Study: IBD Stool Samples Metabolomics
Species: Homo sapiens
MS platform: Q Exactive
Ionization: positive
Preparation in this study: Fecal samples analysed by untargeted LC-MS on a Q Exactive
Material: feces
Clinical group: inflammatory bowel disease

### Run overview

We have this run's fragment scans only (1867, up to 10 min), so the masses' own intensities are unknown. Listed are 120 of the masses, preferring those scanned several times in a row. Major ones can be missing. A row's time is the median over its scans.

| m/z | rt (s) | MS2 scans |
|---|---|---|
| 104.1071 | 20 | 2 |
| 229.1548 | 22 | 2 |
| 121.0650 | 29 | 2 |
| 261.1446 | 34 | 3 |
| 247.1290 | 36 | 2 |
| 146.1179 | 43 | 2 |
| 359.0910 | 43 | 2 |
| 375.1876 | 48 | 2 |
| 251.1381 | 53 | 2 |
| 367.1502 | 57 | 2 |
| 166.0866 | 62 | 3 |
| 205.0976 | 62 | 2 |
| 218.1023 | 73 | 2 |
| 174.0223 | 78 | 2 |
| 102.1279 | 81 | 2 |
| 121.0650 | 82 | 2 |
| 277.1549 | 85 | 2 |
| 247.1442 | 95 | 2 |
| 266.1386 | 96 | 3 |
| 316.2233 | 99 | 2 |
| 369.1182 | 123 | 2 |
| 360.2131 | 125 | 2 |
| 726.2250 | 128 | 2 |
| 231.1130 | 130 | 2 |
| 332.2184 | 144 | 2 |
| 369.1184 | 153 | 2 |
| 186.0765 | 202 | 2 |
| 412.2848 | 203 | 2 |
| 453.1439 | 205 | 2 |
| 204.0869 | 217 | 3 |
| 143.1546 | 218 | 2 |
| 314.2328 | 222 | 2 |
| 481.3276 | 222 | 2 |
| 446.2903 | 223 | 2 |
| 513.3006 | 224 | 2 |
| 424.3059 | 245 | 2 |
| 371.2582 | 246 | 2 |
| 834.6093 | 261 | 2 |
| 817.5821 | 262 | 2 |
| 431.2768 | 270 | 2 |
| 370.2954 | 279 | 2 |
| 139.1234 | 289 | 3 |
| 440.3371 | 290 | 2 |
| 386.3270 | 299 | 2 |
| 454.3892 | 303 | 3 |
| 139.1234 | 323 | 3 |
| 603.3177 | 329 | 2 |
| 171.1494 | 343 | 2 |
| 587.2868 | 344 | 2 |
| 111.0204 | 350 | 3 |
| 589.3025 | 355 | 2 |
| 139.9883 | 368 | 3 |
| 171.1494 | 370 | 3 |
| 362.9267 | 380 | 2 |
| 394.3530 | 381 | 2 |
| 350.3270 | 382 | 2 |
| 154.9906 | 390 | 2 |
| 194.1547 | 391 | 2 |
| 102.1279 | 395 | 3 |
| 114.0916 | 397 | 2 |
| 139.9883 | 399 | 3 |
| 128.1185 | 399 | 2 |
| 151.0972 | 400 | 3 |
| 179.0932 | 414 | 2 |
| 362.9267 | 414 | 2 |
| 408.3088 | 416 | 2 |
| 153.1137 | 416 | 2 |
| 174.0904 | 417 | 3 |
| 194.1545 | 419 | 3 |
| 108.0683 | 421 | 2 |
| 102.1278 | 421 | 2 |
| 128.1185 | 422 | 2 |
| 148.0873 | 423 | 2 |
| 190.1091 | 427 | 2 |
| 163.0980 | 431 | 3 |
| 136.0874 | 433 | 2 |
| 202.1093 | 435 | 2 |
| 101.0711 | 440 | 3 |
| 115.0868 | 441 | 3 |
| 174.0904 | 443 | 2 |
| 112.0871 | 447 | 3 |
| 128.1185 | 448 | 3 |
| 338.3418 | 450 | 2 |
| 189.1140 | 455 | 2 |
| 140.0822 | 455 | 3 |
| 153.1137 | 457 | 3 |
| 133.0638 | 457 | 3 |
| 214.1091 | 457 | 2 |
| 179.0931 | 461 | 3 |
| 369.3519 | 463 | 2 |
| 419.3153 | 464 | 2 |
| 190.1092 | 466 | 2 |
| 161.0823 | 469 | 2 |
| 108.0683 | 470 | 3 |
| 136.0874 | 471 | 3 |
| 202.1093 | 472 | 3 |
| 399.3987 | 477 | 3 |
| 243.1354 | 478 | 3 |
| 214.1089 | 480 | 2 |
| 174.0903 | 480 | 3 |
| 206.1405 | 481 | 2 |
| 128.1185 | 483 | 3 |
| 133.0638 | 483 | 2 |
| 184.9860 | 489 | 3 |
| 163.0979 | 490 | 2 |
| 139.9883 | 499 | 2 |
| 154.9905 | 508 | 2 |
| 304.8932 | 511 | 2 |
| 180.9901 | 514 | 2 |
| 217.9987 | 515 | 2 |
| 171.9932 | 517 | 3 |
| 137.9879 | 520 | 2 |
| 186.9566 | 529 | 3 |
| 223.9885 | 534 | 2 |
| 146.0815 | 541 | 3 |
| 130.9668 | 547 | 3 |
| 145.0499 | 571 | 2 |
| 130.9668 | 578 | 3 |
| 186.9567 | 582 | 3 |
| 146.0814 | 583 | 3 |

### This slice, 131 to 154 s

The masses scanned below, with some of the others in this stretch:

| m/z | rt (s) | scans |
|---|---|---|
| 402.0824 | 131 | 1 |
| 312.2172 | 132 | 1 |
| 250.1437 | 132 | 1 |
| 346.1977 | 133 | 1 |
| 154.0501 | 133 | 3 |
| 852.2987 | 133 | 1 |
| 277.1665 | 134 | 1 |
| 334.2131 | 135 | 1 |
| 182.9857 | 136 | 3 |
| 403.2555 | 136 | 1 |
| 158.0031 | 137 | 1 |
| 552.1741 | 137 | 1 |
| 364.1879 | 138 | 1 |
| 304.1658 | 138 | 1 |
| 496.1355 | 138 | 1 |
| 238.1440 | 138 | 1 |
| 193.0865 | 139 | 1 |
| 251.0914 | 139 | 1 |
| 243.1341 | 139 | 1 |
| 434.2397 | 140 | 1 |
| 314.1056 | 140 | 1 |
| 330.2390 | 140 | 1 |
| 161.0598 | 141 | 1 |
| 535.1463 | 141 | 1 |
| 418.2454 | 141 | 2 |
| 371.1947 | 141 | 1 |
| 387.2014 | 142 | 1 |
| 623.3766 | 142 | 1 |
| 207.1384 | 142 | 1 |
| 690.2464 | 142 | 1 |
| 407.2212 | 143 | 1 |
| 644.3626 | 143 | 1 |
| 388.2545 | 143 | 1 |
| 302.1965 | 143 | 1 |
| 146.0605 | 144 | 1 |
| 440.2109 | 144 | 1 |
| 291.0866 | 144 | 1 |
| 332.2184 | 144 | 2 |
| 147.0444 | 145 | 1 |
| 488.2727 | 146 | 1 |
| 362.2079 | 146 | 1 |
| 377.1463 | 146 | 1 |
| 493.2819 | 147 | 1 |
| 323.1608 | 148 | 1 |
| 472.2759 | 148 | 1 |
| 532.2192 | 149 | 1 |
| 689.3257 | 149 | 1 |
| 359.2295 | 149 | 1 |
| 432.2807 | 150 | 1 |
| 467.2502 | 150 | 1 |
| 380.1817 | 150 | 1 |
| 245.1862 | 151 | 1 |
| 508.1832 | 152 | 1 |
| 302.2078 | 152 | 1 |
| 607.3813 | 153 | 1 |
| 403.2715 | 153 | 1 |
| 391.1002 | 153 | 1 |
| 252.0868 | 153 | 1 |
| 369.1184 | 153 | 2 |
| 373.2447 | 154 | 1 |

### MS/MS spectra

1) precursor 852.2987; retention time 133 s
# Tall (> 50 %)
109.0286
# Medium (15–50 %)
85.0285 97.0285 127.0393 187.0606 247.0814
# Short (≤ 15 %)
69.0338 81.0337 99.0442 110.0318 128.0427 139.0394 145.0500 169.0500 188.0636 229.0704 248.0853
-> Ion C32H54NO25+, likely [M+NH4]+ of C32H50O25; structure open. (p = 0.93).
Peaks: 69.0338 C4H5O+; 81.0337 C5H5O+; 85.0285 C4H5O2+; 97.0285 C5H5O2+; 99.0442 C5H7O2+; 109.0286 C6H5O2+; 127.0393 C6H7O3+; 139.0394 C7H7O3+; 145.0500 C6H9O4+; 169.0500 C8H9O4+; 187.0606 C8H11O5+; 229.0704 C10H13O6+; 247.0814 C10H15O7+

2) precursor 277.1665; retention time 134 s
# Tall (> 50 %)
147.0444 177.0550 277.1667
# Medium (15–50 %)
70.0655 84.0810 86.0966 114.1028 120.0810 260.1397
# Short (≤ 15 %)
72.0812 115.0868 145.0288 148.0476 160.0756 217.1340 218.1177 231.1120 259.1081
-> Likely Coumaroyl agmatine, NC(N)=NCCCCNC(=O)C=Cc1ccc(O)cc1 or a close isomer (C14H20N4O2, [M+H]+). (p = 0.77).
Peaks: 70.0655 C4H8N+; 72.0812 C4H10N+; 84.0810 C5H10N+; 86.0966 C5H12N+; 114.1028 C5H12N3+; 115.0868 C5H11N2O+; 120.0810 C8H10N+; 145.0288 C9H5O2+; 147.0444 C9H7O2+; 160.0756 C10H10NO+; 217.1340 C13H17N2O+ loss of CH4N2O; 218.1177 C13H16NO2+ loss of CH5N3; 260.1397 C14H18N3O2+ loss of NH3; 277.1667 precursor
Candidates for C14H20N4O2 [M+H]+, with the chance of each: Coumaroyl agmatine, NC(N)=NCCCCNC(=O)C=Cc1ccc(O)cc1, p=0.46; none of these, p=0.54

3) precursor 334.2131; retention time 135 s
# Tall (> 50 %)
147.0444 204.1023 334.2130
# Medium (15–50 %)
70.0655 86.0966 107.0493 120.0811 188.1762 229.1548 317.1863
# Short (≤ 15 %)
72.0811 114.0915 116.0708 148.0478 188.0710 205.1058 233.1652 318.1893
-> Ion C18H28N3O3+, likely [M+H]+ of C18H27N3O3; structure open. (p = 0.94).
Peaks: 70.0655 C4H8N+; 72.0811 C4H10N+; 86.0966 C5H12N+; 107.0493 C7H7O+; 114.0915 C6H12NO+; 116.0708 C5H10NO2+; 120.0811 C8H10N+; 147.0444 C9H7O2+; 188.0710 C11H10NO2+; 188.1762 C9H22N3O+; 204.1023 C12H14NO2+; 229.1548 C11H21N2O3+; 233.1652 C14H21N2O+; 317.1863 C18H25N2O3+ loss of NH3; 334.2130 precursor
Candidates for C18H27N3O3 [M+H]+, with the chance of each: CC(=O)NCCCCNCCCNC(=O)C=Cc1ccc(O)cc1 (in silico), p=0.12; CC(=O)NCCCNCCCCNC(=O)C=Cc1ccc(O)cc1 (in silico), p=0.08; none of these, p=0.80

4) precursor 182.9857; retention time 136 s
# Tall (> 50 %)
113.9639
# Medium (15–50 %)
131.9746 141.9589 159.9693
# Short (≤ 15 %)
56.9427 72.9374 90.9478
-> Likely inorganic or metal-containing ion. (p = 0.80)

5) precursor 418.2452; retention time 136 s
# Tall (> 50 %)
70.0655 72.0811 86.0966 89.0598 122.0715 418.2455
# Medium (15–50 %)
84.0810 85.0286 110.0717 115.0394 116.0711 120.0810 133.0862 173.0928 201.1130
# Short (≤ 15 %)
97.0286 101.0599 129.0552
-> Tentatively O=C1C(O)C2(CCCC2)C(O)C(=O)N1CCCCN1CCN(c2ncccn2)CC1 or a related isomer (C21H31N5O4, [M+H]+). This scan alone may not settle the call. (p = 0.51).
Peaks: 70.0655 C4H8N+; 72.0811 C4H10N+; 84.0810 C5H10N+; 85.0286 C4H5O2+; 86.0966 C5H12N+; 97.0286 C5H5O2+; 101.0599 C5H9O2+; 110.0717 C5H8N3+; 115.0394 C5H7O3+; 116.0711 C5H10NO2+; 120.0810 C8H10N+; 122.0715 C6H8N3+; 129.0552 C6H9O3+; 173.0928 C7H13N2O3+; 418.2455 precursor
Candidates for C21H31N5O4 [M+H]+, with the chance of each: O=C1C(O)C2(CCCC2)C(O)C(=O)N1CCCCN1CCN(c2ncccn2)CC1, p=0.06; O=C1CC2(CCC(O)C2)C(O)C(=O)N1CCCCN1CCN(c2ncccn2)CC1, p=0.05; none of these, p=0.89

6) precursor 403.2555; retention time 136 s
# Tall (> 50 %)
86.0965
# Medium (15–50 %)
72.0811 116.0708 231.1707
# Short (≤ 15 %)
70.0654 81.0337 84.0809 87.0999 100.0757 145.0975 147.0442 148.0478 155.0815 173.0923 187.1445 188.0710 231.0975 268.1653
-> Ion C18H35N4O6+, likely [M+H]+ of C18H34N4O6; structure open. (p = 0.94).
Peaks: 70.0654 C4H8N+; 72.0811 C4H10N+; 81.0337 C5H5O+; 84.0809 C5H10N+; 86.0965 C5H12N+; 100.0757 C5H10NO+; 116.0708 C5H10NO2+; 145.0975 C6H13N2O2+; 147.0442 C9H7O2+; 155.0815 C7H11N2O2+; 173.0923 C7H13N2O3+; 187.1445 C9H19N2O2+; 188.0710 C11H10NO2+; 231.0975 C9H15N2O5+; 231.1707 C11H23N2O3+; 268.1653 C13H22N3O3+

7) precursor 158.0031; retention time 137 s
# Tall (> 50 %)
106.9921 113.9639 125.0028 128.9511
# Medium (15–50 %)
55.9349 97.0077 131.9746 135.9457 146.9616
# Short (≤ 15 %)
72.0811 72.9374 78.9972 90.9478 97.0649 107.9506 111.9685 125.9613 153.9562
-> Likely inorganic or metal-containing ion. This scan alone may not settle the call. (p = 0.78)

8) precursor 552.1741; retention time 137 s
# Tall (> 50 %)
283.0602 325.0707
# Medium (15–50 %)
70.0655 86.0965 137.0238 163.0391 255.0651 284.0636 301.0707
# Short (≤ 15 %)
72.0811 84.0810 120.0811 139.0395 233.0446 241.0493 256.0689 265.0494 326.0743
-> Best ion formula, uncertain: C25H30NO13+. (p = 0.56).
Peaks: 137.0238 C7H5O3+; 139.0395 C7H7O3+; 163.0391 C9H7O3+; 233.0446 C12H9O5+; 241.0493 C14H9O4+; 255.0651 C15H11O4+; 265.0494 C16H9O4+; 283.0602 C16H11O5+; 301.0707 C16H13O6+; 325.0707 C18H13O6+

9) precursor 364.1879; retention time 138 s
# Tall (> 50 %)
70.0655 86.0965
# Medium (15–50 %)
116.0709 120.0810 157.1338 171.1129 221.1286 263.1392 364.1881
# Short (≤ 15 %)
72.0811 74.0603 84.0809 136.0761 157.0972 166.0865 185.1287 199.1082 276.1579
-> Likely Thr-Pro-Phe, CC(O)C(N)C(=O)N1CCCC1C(=O)NC(Cc1ccccc1)C(=O)O or a close isomer (C18H25N3O5, [M+H]+). (p = 0.70).
Peaks: 70.0655 C4H8N+; 72.0811 C4H10N+; 74.0603 C3H8NO+; 84.0809 C5H10N+; 86.0965 C5H12N+; 116.0709 C5H10NO2+; 120.0810 C8H10N+; 136.0761 C8H10NO+; 157.0972 C7H13N2O2+; 157.1338 C8H17N2O+; 166.0865 C9H12NO2+; 171.1129 C8H15N2O2+; 185.1287 C9H17N2O2+; 199.1082 C9H15N2O3+; 221.1286 C12H17N2O2+; 263.1392 C14H19N2O3+; 364.1881 precursor

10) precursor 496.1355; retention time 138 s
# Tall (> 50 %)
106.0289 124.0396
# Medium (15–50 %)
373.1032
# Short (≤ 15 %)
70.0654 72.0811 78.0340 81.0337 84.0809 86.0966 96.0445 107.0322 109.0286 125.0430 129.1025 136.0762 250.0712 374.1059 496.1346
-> Ion C24H22N3O9+, likely [M+H]+ of C24H21N3O9; structure open. (p = 0.94).
Peaks: 70.0654 C4H8N+; 78.0340 C5H4N+; 84.0809 C5H10N+; 86.0966 C5H12N+; 96.0445 C5H6NO+; 106.0289 C6H4NO+; 124.0396 C6H6NO2+; 129.1025 C6H13N2O+; 250.0712 C12H12NO5+; 373.1032 C18H17N2O7+; 496.1346 precursor
Candidates for C24H21N3O9 [M+H]+, with the chance of each: O=C(OC1C(O)C(O)C(O)C(OC(=O)c2cccnc2)C1OC(=O)c1cccnc1)c1cccnc1, p=0.17; O=C(OC1C(O)C(O)C(OC(=O)c2cccnc2)C(OC(=O)c2cccnc2)C1O)c1cccnc1, p=0.17; O=C(OCC1OC(OC(=O)c2cccnc2)C(O)C(OC(=O)c2cccnc2)C1O)c1cccnc1, p=0.16; none of these, p=0.50

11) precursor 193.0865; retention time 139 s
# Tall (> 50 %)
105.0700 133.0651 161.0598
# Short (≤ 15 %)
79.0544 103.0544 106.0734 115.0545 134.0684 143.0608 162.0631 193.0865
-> Composition C11H13O3+; not identified further. (p = 1.00).
Peaks: 105.0700 C8H9+ loss of C3H4O3; 115.0545 C9H7+ loss of C2H6O3; 133.0651 C9H9O+ loss of C2H4O2; 161.0598 C10H9O2+ loss of CH4O; 193.0865 precursor

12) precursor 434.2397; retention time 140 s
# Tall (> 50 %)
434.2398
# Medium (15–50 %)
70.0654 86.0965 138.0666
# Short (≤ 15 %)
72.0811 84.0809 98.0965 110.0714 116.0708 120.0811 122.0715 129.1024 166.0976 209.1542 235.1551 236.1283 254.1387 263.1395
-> Best ion formula, uncertain: C21H32N5O5+. (p = 0.53).
Peaks: 70.0654 C4H8N+; 72.0811 C4H10N+; 84.0809 C5H10N+; 86.0965 C5H12N+; 98.0965 C6H12N+; 110.0714 C5H8N3+; 116.0708 C5H10NO2+; 120.0811 C8H10N+; 122.0715 C6H8N3+; 129.1024 C6H13N2O+; 138.0666 C6H8N3O+; 166.0976 C8H12N3O+; 209.1542 C13H21O2+; 236.1283 C13H18NO3+; 254.1387 C13H20NO4+; 263.1395 C14H19N2O3+; 434.2398 precursor

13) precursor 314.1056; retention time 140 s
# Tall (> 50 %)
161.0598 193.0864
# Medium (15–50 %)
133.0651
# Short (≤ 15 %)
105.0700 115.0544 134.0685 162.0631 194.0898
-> Composition C14H20NO5S+; not identified further. (p = 0.99).
Peaks: 105.0700 C8H9+; 133.0651 C9H9O+; 161.0598 C10H9O2+; 193.0864 C11H13O3+

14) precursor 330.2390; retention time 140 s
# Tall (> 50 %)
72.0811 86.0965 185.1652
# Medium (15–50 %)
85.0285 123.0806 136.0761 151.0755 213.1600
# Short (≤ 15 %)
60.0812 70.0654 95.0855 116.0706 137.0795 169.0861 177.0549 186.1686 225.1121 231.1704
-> Ion C16H32N3O4+, likely [M+H]+ of C16H31N3O4; structure open. (p = 0.97).
Peaks: 60.0812 C3H10N+; 70.0654 C4H8N+; 72.0811 C4H10N+; 85.0285 C4H5O2+; 86.0965 C5H12N+; 95.0855 C7H11+; 116.0706 C5H10NO2+; 123.0806 C8H11O+; 136.0761 C8H10NO+; 151.0755 C9H11O2+; 169.0861 C9H13O3+; 177.0549 C10H9O3+; 185.1652 C10H21N2O+; 213.1600 C11H21N2O2+; 231.1704 C11H23N2O3+ loss of C5H9NO
Candidates for C16H31N3O4 [M+H]+, with the chance of each: Ile-Val-Val, CCC(C)C(N)C(=O)NC(C(=O)NC(C(=O)O)C(C)C)C(C)C, p=0.05; Leu-Val-Val, CC(C)CC(N)C(=O)NC(C(=O)NC(C(=O)O)C(C)C)C(C)C, p=0.05; none of these, p=0.90

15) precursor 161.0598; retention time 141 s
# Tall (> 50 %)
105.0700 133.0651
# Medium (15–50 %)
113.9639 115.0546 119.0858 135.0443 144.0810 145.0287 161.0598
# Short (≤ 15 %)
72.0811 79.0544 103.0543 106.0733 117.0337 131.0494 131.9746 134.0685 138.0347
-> Composition C10H9O2+; not identified further. (p = 1.00).
Peaks: 79.0544 C6H7+ loss of C4H2O2; 103.0543 C8H7+ loss of C2H2O2; 105.0700 C8H9+ loss of C2O2; 115.0546 C9H7+ loss of CH2O2; 117.0337 C8H5O+ loss of C2H4O; 131.0494 C9H7O+ loss of CH2O; 133.0651 C9H9O+ loss of CO; 135.0443 C8H7O2+ loss of C2H2; 145.0287 C9H5O2+ loss of CH4; 161.0598 precursor

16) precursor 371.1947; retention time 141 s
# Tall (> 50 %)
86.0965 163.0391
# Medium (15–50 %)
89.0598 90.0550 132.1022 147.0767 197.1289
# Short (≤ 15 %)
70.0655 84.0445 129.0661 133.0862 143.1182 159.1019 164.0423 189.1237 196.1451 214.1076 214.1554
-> Low-mass fragments fit 159.1019 C8H15O3+, 147.0767 C5H11N2O3+, 143.1182 C7H15N2O+, 133.0862 C6H13O3+, 132.1022 C6H14NO2+, 129.0661 C5H9N2O2+, 90.0550 C3H8NO2+, 89.0598 C4H9O2+, 86.0965 C5H12N+, 84.0445 C4H6NO+, 70.0655 C4H8N+. Formula: undetermined. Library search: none.

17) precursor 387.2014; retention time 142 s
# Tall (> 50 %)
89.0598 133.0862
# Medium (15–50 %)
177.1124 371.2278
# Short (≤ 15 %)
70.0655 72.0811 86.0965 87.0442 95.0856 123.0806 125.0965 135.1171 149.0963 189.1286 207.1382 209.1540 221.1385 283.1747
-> Ion C19H31O8+, likely [M+H]+ of C19H30O8; structure open. (p = 0.92).
Peaks: 87.0442 C4H7O2+; 89.0598 C4H9O2+; 95.0856 C7H11+; 133.0862 C6H13O3+; 149.0963 C10H13O+; 177.1124 C8H17O4+; 207.1382 C13H19O2+; 209.1540 C13H21O2+
Candidates for C19H30O8 [M+H]+, with the chance of each: CC(=O)CCC1=C(C)C(=O)C(OC2OC(CO)C(O)C(O)C2O)CC1(C)C, p=0.06; Citroside A, CC(=O)C=C=C1C(C)(C)CC(O)CC1(C)OC1OC(CO)C(O)C(O)C1O, p=0.05; CC(=O)C=C(O)C1=C(C)CC(OC2OC(CO)C(O)C(O)C2O)CC1(C)C, p=0.04; none of these, p=0.85

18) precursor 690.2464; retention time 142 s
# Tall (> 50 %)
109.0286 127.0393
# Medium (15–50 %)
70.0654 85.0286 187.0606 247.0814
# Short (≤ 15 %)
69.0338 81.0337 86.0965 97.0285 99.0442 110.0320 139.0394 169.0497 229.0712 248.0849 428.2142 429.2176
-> Ion C26H44NO20+, likely [M+NH4]+ of C26H40O20; structure open. (p = 0.77).
Peaks: 69.0338 C4H5O+; 81.0337 C5H5O+; 85.0286 C4H5O2+; 97.0285 C5H5O2+; 99.0442 C5H7O2+; 109.0286 C6H5O2+; 127.0393 C6H7O3+; 139.0394 C7H7O3+; 169.0497 C8H9O4+; 187.0606 C8H11O5+; 229.0712 C10H13O6+; 247.0814 C10H15O7+; 428.2142 C17H34NO11+
Candidates, with the chance of each: COC1OC2COC(C1O)C2OC1OC(C(=O)O)C(O)C(OC2OC3COC(C2O)C3OC2OC(CO)C(O)C(OC)C2O)C1O as [M+NH4]+, p=0.05; COC1OC(CO)C(O)C(OC2OC(CO)C(O)C(OC3(C(=O)O)CC(O)C(NC(C)=O)C(C(O)C(O)CO)O3)C2O)C1OC(C)=O as [M+H]+, p=0.05; none of these, p=0.90

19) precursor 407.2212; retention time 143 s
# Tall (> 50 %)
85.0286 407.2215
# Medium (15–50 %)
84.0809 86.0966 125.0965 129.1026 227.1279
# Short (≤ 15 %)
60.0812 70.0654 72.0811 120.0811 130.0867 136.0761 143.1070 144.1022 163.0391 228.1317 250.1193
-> Ion C18H35N2O6S+, likely [M+H]+ of C18H34N2O6S; structure open. This scan alone may not settle the call. (p = 0.85).
Peaks: 60.0812 C3H10N+; 70.0654 C4H8N+; 72.0811 C4H10N+; 84.0809 C5H10N+; 85.0286 C4H5O2+; 86.0966 C5H12N+; 120.0811 C8H10N+; 125.0965 C8H13O+; 129.1026 C6H13N2O+; 130.0867 C6H12NO2+; 136.0761 C8H10NO+; 143.1070 C8H15O2+; 144.1022 C7H14NO2+; 163.0391 C9H7O3+; 227.1279 C12H19O4+; 407.2215 precursor
Candidates for C18H34N2O6S [M+H]+, with the chance of each: CCCCCC(CC(=O)OC(CC(=O)[O-])C[N+](C)(C)C)SCC(N)C(=O)O (in silico), p=0.15; none of these, p=0.85

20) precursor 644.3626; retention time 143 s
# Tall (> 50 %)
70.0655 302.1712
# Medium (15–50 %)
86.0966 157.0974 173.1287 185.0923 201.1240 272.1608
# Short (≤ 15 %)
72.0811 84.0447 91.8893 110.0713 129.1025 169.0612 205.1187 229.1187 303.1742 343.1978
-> Best ion formula, uncertain: C28H50N7O10+. This spectrum alone may not be enough to confirm it. (p = 0.61).
Peaks: 70.0655 C4H8N+; 72.0811 C4H10N+; 84.0447 C4H6NO+; 86.0966 C5H12N+; 110.0713 C5H8N3+; 129.1025 C6H13N2O+; 157.0974 C7H13N2O2+; 169.0612 C7H9N2O3+; 173.1287 C8H17N2O2+; 185.0923 C8H13N2O3+; 201.1240 C9H17N2O3+; 205.1187 C8H17N2O4+; 229.1187 C10H17N2O4+; 272.1608 C12H22N3O4+; 302.1712 C13H24N3O5+

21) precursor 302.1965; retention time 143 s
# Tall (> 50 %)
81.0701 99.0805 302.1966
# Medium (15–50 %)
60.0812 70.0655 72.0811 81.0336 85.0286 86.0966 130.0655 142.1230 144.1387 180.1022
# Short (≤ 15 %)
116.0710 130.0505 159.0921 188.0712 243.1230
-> Ion C15H28NO5+, likely [M+H]+ of C15H27NO5; structure open. (p = 0.71).
Peaks: 60.0812 C3H10N+; 70.0655 C4H8N+; 72.0811 C4H10N+; 81.0336 C5H5O+; 81.0701 C6H9+; 85.0286 C4H5O2+; 86.0966 C5H12N+; 99.0805 C6H11O+; 116.0710 C5H10NO2+; 130.0505 C5H8NO3+; 130.0655 C9H8N+; 142.1230 C8H16NO+; 144.1387 C8H18NO+; 243.1230 C12H19O5+ loss of C3H9N; 302.1966 precursor
Candidates for C15H27NO5 [M+H]+, with the chance of each: CC1CCCC(CC(=O)OC(CC(=O)[O-])C[N+](C)(C)C)O1 (in silico), p=0.12; none of these, p=0.88

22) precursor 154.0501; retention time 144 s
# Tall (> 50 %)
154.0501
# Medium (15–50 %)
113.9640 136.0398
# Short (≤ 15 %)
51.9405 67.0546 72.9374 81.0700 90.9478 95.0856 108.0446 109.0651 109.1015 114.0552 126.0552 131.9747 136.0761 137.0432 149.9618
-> Composition C7H8NO3+; not identified further. Possibly formed in the source.

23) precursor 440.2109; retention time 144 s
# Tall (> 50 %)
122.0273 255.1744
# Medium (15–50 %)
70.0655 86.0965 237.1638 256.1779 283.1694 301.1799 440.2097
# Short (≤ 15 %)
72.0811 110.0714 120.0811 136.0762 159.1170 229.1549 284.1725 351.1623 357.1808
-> Best ion formula, uncertain: C22H34NO6S+. (p = 0.68).
Peaks: 70.0655 C4H8N+; 72.0811 C4H10N+; 86.0965 C5H12N+; 120.0811 C8H10N+; 122.0273 C3H8NO2S+; 136.0762 C8H10NO+; 159.1170 C12H15+; 237.1638 C18H21+; 255.1744 C18H23O+; 283.1694 C19H23O2+; 301.1799 C19H25O3+; 351.1623 C19H27O4S+ loss of C3H7NO2; 440.2097 precursor

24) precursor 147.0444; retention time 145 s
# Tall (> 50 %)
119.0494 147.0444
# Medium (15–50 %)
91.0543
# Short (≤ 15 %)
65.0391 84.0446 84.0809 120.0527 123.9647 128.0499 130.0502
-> Composition C9H7O2+; not identified further. This scan alone may not settle the call. (p = 0.96).
Peaks: 91.0543 C7H7+ loss of C2O2; 119.0494 C8H7O+ loss of CO; 147.0444 precursor

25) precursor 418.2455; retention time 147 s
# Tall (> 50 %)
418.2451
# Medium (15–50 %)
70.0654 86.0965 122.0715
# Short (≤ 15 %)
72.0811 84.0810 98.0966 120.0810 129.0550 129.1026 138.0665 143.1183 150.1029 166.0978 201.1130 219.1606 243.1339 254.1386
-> Tentatively O=C1C(O)C2(CCCC2)C(O)C(=O)N1CCCCN1CCN(c2ncccn2)CC1 or a related isomer (C21H31N5O4, [M+H]+). (p = 0.51).
Peaks: 70.0654 C4H8N+; 72.0811 C4H10N+; 84.0810 C5H10N+; 86.0965 C5H12N+; 98.0966 C6H12N+; 120.0810 C8H10N+; 122.0715 C6H8N3+; 129.0550 C6H9O3+; 129.1026 C6H13N2O+; 138.0665 C6H8N3O+; 143.1183 C7H15N2O+; 150.1029 C8H12N3+; 166.0978 C8H12N3O+; 219.1606 C12H19N4+; 243.1339 C11H19N2O4+; 254.1386 C13H20NO4+; 418.2451 precursor
Candidates for C21H31N5O4 [M+H]+, with the chance of each: O=C1C(O)C2(CCCC2)C(O)C(=O)N1CCCCN1CCN(c2ncccn2)CC1, p=0.07; O=C1CC2(CCC(O)C2)C(O)C(=O)N1CCCCN1CCN(c2ncccn2)CC1, p=0.07; none of these, p=0.86

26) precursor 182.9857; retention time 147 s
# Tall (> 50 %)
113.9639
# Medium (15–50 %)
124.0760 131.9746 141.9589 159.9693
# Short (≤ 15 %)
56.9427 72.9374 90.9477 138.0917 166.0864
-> Likely inorganic or metal-containing ion. (p = 0.80)

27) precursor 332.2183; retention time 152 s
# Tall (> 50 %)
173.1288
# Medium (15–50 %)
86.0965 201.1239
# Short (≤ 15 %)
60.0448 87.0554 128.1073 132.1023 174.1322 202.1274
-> Ion C15H30N3O5+, likely [M+H]+ of C15H29N3O5; structure open. (p = 1.00).
Peaks: 60.0448 C2H6NO+; 86.0965 C5H12N+; 87.0554 C3H7N2O+; 128.1073 C7H14NO+; 132.1023 C6H14NO2+; 173.1288 C8H17N2O2+; 201.1239 C9H17N2O3+
Candidates for C15H29N3O5 [M+H]+, with the chance of each: Ser-Ile-Ile, CCC(C)C(NC(=O)C(NC(=O)C(N)CO)C(C)CC)C(=O)O, p=0.16; Ser-Ile-Leu, CCC(C)C(NC(=O)C(N)CO)C(=O)NC(CC(C)C)C(=O)O, p=0.10; Ser-Leu-Leu, CC(C)CC(NC(=O)C(CC(C)C)NC(=O)C(N)CO)C(=O)O, p=0.04; Ser-Leu-Ile, CCC(C)C(NC(=O)C(CC(C)C)NC(=O)C(N)CO)C(=O)O, p=0.04; none of these, p=0.66

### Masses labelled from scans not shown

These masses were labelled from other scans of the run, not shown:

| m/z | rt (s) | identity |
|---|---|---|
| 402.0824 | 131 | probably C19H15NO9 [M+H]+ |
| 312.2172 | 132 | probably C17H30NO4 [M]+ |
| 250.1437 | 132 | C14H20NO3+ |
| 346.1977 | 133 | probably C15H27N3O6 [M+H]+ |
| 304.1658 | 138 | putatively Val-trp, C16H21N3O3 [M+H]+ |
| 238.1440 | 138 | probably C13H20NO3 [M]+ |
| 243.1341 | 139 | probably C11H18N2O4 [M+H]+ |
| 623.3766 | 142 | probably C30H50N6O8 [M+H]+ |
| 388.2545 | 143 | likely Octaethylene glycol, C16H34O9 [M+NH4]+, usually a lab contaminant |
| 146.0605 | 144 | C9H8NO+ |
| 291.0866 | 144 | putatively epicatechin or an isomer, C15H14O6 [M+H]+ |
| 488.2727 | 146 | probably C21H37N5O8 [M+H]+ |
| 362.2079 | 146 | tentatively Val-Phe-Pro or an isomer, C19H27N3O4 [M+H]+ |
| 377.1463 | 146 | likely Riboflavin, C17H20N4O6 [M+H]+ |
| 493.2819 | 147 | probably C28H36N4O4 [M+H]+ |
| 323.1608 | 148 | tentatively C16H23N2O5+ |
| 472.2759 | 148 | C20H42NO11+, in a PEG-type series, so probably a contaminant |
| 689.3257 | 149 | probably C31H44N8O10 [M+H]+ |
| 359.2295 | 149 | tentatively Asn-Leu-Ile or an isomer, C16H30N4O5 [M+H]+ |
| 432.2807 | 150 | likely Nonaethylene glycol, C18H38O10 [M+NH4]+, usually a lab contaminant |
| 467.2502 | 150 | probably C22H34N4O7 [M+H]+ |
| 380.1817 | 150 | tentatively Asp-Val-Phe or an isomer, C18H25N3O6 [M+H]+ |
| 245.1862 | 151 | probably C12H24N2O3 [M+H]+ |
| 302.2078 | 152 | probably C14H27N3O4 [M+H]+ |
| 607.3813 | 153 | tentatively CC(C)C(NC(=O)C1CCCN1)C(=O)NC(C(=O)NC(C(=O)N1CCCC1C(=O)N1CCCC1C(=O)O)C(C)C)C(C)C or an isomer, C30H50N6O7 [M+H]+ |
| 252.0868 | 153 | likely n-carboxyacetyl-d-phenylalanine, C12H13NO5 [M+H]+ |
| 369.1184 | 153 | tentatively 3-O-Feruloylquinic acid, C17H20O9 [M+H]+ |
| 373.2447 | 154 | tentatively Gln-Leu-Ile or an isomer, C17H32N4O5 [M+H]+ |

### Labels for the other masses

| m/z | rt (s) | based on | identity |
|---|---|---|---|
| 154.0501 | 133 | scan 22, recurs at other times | probably C7H8NO3+ (perhaps background, or a peak's tail) |
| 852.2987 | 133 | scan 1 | probably C32H50O25 [M+NH4]+ |
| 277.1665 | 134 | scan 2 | likely Coumaroyl agmatine or an isomer, C14H20N4O2 [M+H]+ |
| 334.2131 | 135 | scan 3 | probably C18H27N3O3 [M+H]+ |
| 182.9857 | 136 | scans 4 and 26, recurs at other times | probably an inorganic or metal-containing ion (perhaps background, or a peak's tail) |
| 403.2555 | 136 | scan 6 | probably C18H34N4O6 [M+H]+ |
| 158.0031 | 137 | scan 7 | probably an inorganic or metal-containing ion |
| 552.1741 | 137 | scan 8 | tentatively C25H30NO13+ |
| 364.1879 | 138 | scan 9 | likely Thr-Pro-Phe or an isomer, C18H25N3O5 [M+H]+ |
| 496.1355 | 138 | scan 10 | probably C24H21N3O9 [M+H]+ |
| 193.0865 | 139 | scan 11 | C11H13O3+ |
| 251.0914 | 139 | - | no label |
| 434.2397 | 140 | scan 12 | tentatively C21H32N5O5+ |
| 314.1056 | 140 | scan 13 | C14H20NO5S+ |
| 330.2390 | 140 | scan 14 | probably C16H31N3O4 [M+H]+ |
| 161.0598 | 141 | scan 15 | C10H9O2+ |
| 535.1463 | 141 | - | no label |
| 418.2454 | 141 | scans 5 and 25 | tentatively O=C1C(O)C2(CCCC2)C(O)C(=O)N1CCCCN1CCN(c2ncccn2)CC1 or an isomer, C21H31N5O4 [M+H]+ |
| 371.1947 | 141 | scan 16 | no label |
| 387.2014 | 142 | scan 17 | probably C19H30O8 [M+H]+ |
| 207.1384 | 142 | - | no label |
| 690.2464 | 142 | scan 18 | probably C26H40O20 [M+NH4]+ |
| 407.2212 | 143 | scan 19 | probably C18H34N2O6S [M+H]+ |
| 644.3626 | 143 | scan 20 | tentatively C28H50N7O10+ |
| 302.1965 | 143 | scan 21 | probably C15H27NO5 [M+H]+ |
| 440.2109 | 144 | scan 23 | tentatively C22H34NO6S+ |
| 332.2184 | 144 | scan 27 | probably C15H29N3O5 [M+H]+ |
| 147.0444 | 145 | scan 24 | probably C9H7O2+ |
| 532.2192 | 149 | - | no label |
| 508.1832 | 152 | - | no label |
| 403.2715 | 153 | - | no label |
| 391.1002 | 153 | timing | probably [M+Na]+ of the molecule that gives 369.1184 (tentatively 3-O-Feruloylquinic acid) |

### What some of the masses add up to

- At 153 s, 2 masses probably come from one molecule, tentatively 3-O-Feruloylquinic acid (C17H20O9): 369.1184 [M+H]+ and 391.1002 [M+Na]+.